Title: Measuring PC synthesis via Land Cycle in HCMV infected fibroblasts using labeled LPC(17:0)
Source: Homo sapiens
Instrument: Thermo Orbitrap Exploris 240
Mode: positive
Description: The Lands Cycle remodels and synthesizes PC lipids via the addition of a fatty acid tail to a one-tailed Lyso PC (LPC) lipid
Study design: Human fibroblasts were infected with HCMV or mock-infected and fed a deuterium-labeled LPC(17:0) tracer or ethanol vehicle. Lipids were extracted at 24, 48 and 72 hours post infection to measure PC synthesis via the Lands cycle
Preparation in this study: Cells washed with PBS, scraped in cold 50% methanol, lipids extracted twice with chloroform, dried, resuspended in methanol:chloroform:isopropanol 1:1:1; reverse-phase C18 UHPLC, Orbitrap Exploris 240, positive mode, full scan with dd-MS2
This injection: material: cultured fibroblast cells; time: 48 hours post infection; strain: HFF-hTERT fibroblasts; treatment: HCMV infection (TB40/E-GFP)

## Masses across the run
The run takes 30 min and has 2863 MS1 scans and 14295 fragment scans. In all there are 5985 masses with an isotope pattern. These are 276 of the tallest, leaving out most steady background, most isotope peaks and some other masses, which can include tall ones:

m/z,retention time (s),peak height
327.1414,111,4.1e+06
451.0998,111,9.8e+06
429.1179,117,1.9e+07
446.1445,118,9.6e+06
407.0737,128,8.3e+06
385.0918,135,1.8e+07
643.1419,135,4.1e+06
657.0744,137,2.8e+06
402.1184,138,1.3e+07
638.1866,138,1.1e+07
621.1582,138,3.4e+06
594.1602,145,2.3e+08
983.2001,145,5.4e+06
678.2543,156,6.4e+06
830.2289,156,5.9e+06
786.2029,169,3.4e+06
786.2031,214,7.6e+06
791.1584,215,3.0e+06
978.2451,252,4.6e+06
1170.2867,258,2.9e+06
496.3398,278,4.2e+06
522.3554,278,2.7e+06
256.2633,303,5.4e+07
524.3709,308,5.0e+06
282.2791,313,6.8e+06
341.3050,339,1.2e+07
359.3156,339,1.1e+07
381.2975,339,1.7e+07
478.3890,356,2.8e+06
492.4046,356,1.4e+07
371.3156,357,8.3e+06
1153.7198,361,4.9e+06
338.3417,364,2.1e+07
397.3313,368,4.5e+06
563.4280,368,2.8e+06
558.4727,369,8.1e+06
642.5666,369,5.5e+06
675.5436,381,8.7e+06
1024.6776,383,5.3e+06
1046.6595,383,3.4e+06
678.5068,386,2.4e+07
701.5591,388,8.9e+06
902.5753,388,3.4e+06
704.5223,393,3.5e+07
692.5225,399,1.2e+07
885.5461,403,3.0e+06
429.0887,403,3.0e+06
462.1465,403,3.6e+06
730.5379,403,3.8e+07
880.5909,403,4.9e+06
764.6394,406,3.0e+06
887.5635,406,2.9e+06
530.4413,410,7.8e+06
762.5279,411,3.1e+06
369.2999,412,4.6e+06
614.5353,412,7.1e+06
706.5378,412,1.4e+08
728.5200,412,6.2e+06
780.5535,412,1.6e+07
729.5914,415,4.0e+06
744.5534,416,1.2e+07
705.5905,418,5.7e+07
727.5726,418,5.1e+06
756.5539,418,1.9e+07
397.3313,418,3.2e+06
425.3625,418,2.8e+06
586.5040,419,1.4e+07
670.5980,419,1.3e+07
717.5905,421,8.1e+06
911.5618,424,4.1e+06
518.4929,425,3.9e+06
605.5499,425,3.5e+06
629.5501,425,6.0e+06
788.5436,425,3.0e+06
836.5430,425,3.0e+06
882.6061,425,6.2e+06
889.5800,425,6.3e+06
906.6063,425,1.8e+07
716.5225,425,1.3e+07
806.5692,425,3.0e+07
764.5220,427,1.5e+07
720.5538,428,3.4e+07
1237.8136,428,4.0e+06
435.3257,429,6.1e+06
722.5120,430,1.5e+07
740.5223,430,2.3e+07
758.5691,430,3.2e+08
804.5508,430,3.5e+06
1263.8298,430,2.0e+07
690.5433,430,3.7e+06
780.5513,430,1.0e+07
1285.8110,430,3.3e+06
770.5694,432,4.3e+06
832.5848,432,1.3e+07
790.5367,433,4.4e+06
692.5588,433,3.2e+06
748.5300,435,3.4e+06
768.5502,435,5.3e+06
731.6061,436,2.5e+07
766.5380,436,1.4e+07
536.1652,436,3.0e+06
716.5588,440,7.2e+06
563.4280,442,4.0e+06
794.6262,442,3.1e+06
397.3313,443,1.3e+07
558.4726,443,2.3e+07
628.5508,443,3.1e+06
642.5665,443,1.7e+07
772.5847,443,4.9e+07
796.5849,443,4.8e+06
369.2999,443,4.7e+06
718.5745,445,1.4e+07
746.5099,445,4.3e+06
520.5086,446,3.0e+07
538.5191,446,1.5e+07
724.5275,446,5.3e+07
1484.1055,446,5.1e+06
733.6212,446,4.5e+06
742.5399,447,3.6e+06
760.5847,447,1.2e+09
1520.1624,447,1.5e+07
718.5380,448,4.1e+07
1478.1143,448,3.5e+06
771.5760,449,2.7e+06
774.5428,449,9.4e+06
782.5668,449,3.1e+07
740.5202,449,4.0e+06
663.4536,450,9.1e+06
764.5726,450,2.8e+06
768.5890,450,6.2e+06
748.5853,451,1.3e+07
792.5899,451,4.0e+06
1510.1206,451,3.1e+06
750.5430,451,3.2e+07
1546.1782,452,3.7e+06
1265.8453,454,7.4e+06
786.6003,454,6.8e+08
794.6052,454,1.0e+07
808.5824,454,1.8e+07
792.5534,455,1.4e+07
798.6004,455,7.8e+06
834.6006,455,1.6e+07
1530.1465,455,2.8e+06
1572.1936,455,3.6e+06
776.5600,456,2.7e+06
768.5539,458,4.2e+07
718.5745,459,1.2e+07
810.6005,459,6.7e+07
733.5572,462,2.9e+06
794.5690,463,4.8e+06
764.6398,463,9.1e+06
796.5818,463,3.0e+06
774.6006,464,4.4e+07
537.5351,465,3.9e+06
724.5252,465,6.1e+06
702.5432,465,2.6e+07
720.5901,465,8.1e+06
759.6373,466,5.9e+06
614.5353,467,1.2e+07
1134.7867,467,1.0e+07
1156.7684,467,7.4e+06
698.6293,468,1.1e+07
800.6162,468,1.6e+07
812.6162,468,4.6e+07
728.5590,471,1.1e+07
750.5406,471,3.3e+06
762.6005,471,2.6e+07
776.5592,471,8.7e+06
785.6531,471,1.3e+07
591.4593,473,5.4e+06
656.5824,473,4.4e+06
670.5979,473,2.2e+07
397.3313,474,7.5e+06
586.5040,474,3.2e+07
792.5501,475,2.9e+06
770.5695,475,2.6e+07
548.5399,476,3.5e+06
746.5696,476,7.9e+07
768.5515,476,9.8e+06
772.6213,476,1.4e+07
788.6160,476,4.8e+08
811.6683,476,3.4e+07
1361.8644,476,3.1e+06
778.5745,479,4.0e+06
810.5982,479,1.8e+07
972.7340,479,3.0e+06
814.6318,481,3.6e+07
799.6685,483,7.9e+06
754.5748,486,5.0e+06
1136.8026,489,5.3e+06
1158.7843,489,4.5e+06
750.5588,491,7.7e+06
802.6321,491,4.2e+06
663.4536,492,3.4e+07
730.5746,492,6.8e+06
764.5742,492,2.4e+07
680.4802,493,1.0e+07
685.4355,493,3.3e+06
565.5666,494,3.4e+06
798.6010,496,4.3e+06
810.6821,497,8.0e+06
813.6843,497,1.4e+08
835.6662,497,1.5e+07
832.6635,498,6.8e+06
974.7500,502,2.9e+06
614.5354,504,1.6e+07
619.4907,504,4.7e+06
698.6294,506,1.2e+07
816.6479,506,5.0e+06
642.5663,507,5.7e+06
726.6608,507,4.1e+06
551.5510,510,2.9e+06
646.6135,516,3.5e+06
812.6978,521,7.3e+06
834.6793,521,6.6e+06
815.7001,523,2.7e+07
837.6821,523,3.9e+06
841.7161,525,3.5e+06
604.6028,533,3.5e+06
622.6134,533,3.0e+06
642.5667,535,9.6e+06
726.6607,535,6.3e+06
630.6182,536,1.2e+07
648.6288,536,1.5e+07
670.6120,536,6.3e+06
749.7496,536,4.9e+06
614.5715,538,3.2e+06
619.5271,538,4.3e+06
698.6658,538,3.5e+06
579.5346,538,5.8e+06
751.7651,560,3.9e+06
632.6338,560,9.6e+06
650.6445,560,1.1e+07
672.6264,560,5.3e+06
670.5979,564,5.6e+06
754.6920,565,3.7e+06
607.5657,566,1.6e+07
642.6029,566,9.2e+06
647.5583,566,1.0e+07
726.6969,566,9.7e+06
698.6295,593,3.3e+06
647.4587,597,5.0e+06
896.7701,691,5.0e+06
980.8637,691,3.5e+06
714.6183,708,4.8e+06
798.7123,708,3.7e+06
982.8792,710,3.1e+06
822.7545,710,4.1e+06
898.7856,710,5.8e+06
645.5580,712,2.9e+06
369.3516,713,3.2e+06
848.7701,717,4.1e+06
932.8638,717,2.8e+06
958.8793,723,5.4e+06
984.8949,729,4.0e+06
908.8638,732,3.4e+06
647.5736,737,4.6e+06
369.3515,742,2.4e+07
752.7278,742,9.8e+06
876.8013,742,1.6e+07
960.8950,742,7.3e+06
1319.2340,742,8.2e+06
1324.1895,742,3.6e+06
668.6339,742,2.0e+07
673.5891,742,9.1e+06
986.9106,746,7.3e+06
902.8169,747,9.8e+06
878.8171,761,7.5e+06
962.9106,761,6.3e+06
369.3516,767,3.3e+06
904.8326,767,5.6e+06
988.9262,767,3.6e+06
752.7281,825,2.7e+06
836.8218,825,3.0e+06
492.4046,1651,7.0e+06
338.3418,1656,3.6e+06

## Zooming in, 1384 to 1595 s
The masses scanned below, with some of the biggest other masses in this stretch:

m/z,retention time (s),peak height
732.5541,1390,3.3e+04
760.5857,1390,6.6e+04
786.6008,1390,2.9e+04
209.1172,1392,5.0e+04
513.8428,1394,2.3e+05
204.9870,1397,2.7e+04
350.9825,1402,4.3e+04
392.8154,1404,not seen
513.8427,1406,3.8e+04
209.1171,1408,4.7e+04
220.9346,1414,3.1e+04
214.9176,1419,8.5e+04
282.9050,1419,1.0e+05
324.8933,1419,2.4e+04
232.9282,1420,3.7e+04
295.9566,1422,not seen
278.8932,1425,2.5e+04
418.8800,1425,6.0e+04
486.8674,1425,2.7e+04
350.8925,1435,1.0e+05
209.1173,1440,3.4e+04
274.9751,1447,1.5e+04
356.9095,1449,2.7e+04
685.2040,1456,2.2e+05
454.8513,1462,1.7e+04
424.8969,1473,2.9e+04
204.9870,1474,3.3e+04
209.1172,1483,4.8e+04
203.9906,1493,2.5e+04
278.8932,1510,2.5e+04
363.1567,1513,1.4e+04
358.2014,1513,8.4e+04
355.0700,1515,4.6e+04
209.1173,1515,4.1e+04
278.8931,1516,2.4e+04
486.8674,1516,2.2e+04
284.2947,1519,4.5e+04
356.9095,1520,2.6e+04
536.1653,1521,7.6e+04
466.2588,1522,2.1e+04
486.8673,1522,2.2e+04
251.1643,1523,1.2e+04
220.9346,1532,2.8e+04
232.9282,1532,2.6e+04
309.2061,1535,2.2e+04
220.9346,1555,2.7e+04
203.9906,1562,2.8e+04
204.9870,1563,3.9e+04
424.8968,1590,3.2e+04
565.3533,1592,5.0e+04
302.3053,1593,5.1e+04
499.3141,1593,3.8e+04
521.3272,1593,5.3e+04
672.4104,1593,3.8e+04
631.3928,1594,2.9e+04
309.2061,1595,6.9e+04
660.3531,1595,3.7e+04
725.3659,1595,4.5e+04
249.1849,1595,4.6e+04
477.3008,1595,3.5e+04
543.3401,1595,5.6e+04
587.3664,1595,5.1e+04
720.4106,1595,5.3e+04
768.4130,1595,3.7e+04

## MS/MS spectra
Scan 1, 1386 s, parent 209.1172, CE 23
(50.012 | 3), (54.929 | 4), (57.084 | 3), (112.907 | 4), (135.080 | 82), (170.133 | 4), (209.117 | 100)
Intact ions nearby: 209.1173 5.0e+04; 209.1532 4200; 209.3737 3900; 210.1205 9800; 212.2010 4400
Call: Ion formula C12H17O3+; adduct and structure open. Estimated probability 0.96.
Peaks: 135.080 C9H11O+ (C3H6O2 lost); 209.117 C12H17O3+ (precursor)

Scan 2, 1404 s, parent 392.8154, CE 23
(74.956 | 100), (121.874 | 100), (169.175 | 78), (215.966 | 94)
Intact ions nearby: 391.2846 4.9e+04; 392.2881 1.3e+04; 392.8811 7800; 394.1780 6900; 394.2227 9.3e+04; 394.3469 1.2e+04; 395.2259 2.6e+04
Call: Reads as inorganic or metal-containing ion. Estimated probability 0.65.

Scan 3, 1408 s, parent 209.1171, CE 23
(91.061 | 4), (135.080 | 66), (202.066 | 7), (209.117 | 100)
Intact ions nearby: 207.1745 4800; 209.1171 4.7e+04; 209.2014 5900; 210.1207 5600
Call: Ion formula C12H17O3+; adduct and structure open. Estimated probability 0.99.
Peaks: 135.080 C9H11O+ (C3H6O2 lost); 209.117 C12H17O3+ (precursor)

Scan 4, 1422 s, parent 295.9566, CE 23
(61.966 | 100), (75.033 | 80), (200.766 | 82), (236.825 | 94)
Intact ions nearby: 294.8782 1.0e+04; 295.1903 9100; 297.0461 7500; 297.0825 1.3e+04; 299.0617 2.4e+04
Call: Reads as inorganic or metal-containing ion. Estimated probability 0.65.

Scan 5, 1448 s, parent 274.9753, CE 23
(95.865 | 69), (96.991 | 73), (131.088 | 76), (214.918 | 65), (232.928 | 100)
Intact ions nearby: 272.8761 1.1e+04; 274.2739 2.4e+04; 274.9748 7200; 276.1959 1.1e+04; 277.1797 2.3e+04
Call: Reads as inorganic or metal-containing ion. Estimated probability 0.65.

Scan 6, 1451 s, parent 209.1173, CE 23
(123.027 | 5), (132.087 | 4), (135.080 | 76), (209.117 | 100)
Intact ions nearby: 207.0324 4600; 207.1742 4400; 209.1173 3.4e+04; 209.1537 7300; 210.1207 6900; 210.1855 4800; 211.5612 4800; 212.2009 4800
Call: Ion formula C12H17O3+; adduct and structure open. Estimated probability 0.96.
Possible structures for C12H16O3 [M+H]+ (probability): ethyl 2-(4-methoxyphenyl)propanoate, CCOC(=O)C(C)c1ccc(OC)cc1 0.12; other 0.88
Peaks: 135.080 C9H11O+ (C3H6O2 lost); 209.117 C12H17O3+ (precursor)

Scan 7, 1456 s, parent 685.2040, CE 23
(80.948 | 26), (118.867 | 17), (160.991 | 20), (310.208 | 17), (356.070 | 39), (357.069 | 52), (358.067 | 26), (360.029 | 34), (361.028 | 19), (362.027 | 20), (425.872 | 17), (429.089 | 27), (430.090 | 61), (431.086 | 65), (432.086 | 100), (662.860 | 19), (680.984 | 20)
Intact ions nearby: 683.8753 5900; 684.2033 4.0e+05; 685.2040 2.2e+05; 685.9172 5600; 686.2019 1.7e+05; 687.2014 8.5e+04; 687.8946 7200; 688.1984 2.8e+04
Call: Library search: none. No confident formula.

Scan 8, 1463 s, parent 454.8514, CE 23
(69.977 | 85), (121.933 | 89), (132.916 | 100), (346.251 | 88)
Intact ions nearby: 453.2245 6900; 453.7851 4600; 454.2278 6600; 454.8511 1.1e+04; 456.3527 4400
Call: Reads as inorganic or metal-containing ion. Estimated probability 0.65.

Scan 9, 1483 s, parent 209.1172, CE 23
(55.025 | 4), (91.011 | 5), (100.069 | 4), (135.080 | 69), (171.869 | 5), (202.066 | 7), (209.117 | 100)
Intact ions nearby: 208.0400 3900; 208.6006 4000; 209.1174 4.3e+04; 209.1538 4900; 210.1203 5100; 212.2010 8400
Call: Ion formula C12H17O3+; adduct and structure open. Estimated probability 0.94.
Peaks: 135.080 C9H11O+ (C3H6O2 lost); 209.117 C12H17O3+ (precursor)

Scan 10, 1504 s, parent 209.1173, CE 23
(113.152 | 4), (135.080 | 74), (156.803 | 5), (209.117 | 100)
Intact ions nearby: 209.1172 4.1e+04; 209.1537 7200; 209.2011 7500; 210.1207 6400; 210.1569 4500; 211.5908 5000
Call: Ion formula C12H17O3+; adduct and structure open. Estimated probability 0.99.
Peaks: 135.080 C9H11O+ (C3H6O2 lost); 209.117 C12H17O3+ (precursor)

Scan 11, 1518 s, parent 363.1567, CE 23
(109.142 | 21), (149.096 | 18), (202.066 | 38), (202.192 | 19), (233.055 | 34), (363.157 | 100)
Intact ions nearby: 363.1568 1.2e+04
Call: Best ion formula, uncertain: C21H24NaO4+. This ion alone may not settle the call.

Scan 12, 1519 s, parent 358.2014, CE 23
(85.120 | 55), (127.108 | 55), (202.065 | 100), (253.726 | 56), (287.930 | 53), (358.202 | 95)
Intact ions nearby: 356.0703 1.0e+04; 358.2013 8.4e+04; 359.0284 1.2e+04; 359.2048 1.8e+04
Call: Best ion formula, uncertain: C21H28NO4+. A better scan would help confirm this. Much of the strong signal is not assigned to this ion.

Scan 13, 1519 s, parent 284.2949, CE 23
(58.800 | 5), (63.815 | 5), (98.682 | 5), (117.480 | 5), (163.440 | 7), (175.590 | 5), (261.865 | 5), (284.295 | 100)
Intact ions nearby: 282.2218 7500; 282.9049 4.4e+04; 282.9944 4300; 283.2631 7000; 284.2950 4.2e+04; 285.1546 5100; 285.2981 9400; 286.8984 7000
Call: Best ion formula, uncertain: C18H38NO+. This ion alone may not settle the call.

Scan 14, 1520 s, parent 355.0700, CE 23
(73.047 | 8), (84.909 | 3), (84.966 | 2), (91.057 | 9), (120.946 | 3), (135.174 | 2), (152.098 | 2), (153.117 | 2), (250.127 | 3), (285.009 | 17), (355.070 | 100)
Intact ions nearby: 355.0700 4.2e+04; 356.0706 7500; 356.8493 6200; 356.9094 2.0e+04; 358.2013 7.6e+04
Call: Reads as siloxane background ion. Estimated probability 0.95.

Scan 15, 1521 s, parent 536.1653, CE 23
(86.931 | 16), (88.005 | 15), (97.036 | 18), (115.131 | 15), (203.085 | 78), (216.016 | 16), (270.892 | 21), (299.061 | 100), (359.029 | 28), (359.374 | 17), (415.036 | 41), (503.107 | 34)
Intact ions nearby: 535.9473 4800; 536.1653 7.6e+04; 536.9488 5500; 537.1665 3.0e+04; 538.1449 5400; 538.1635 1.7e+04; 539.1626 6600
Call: Reads as siloxane background ion. A better scan would help confirm this. Estimated probability 0.93.

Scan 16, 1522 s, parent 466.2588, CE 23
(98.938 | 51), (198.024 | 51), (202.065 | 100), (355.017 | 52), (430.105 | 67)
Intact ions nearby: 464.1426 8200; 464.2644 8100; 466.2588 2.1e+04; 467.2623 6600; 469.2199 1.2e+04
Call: Best ion formula, uncertain: C28H36NO5+. Much of the strong signal is not assigned to this ion.

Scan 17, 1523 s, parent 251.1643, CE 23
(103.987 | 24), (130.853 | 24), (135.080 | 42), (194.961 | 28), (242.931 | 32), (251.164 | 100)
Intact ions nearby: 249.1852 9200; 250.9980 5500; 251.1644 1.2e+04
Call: Best ion formula, uncertain: C15H23O3+.

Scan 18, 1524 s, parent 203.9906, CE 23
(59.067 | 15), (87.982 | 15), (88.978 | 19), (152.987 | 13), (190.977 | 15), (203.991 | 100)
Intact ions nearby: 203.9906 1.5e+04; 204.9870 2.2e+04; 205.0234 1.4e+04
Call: Reads as inorganic or metal-containing ion. Estimated probability 0.65.

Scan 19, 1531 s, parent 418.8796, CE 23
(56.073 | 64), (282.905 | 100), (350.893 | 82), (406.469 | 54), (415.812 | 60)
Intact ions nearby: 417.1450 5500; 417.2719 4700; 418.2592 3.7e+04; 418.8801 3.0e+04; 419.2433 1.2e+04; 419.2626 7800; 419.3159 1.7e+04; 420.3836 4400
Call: Reads as inorganic or metal-containing ion. Estimated probability 0.65. The spectrum may be mixed.

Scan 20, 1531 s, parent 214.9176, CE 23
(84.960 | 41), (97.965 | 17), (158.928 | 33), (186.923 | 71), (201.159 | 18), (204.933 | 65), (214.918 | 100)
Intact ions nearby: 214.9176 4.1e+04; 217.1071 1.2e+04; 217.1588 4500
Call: Reads as inorganic or metal-containing ion. Estimated probability 0.80.

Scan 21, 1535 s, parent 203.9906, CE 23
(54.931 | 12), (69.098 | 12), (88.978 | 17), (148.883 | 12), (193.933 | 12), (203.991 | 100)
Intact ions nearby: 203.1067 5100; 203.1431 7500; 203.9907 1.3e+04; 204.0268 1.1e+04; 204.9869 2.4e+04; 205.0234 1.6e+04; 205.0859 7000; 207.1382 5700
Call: Reads as inorganic or metal-containing ion. Estimated probability 0.65.

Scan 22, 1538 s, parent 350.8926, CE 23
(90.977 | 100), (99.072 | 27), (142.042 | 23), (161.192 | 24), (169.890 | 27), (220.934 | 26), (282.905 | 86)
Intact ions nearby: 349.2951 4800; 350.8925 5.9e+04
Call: Reads as inorganic or metal-containing ion. Estimated probability 0.80.

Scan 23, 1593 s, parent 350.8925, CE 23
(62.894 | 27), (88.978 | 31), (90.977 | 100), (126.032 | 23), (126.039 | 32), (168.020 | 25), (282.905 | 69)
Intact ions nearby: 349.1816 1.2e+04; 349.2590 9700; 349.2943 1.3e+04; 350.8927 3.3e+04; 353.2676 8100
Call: Reads as inorganic or metal-containing ion. Estimated probability 0.65.

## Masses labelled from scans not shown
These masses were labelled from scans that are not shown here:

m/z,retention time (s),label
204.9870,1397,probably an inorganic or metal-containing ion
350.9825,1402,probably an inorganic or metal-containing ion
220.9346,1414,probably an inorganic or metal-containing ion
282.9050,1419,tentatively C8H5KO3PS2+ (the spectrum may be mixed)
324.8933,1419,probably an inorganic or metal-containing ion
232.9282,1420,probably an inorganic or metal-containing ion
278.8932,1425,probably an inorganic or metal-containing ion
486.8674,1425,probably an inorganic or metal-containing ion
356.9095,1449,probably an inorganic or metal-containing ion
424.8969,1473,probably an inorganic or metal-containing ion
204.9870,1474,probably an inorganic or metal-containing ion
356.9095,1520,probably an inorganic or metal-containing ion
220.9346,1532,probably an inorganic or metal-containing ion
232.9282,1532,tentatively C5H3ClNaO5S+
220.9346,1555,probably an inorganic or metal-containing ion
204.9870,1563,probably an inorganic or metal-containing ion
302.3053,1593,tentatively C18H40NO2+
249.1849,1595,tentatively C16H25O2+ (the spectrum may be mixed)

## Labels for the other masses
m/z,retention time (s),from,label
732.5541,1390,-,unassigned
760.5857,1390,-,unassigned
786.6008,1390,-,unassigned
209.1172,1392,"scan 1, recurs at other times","C12H17O3+ (perhaps background, or a peak's tail)"
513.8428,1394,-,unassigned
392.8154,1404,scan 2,"probably an inorganic or metal-containing ion (not in the survey scan, so doubtful)"
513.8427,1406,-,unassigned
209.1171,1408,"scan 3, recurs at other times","C12H17O3+ (perhaps background, or a peak's tail)"
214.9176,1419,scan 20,probably an inorganic or metal-containing ion
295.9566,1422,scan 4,"probably an inorganic or metal-containing ion (not in the survey scan, so doubtful)"
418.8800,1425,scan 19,probably an inorganic or metal-containing ion
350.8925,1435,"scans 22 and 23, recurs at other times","probably an inorganic or metal-containing ion (perhaps background, or a peak's tail)"
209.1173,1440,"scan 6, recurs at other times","C12H17O3+ (perhaps background, or a peak's tail)"
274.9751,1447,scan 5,probably an inorganic or metal-containing ion
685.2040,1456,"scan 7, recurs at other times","unassigned (perhaps background, or a peak's tail)"
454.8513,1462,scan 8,probably an inorganic or metal-containing ion
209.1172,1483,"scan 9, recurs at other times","C12H17O3+ (perhaps background, or a peak's tail)"
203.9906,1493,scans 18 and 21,probably an inorganic or metal-containing ion
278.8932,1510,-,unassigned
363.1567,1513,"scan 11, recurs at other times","tentatively C21H24NaO4+ (perhaps background, or a peak's tail)"
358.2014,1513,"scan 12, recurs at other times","tentatively C21H28NO4+ (the spectrum may be mixed) (perhaps background, or a peak's tail)"
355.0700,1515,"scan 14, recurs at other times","probably a siloxane background ion (perhaps background, or a peak's tail)"
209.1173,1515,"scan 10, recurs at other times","C12H17O3+ (perhaps background, or a peak's tail)"
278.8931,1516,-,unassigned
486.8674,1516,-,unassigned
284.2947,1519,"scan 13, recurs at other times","tentatively C18H38NO+ (perhaps background, or a peak's tail)"
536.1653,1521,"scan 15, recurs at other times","probably a siloxane background ion (perhaps background, or a peak's tail)"
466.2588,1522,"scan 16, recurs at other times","tentatively C28H36NO5+ (the spectrum may be mixed) (perhaps background, or a peak's tail)"
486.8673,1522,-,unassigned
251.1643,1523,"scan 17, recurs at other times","tentatively C15H23O3+ (perhaps background, or a peak's tail)"
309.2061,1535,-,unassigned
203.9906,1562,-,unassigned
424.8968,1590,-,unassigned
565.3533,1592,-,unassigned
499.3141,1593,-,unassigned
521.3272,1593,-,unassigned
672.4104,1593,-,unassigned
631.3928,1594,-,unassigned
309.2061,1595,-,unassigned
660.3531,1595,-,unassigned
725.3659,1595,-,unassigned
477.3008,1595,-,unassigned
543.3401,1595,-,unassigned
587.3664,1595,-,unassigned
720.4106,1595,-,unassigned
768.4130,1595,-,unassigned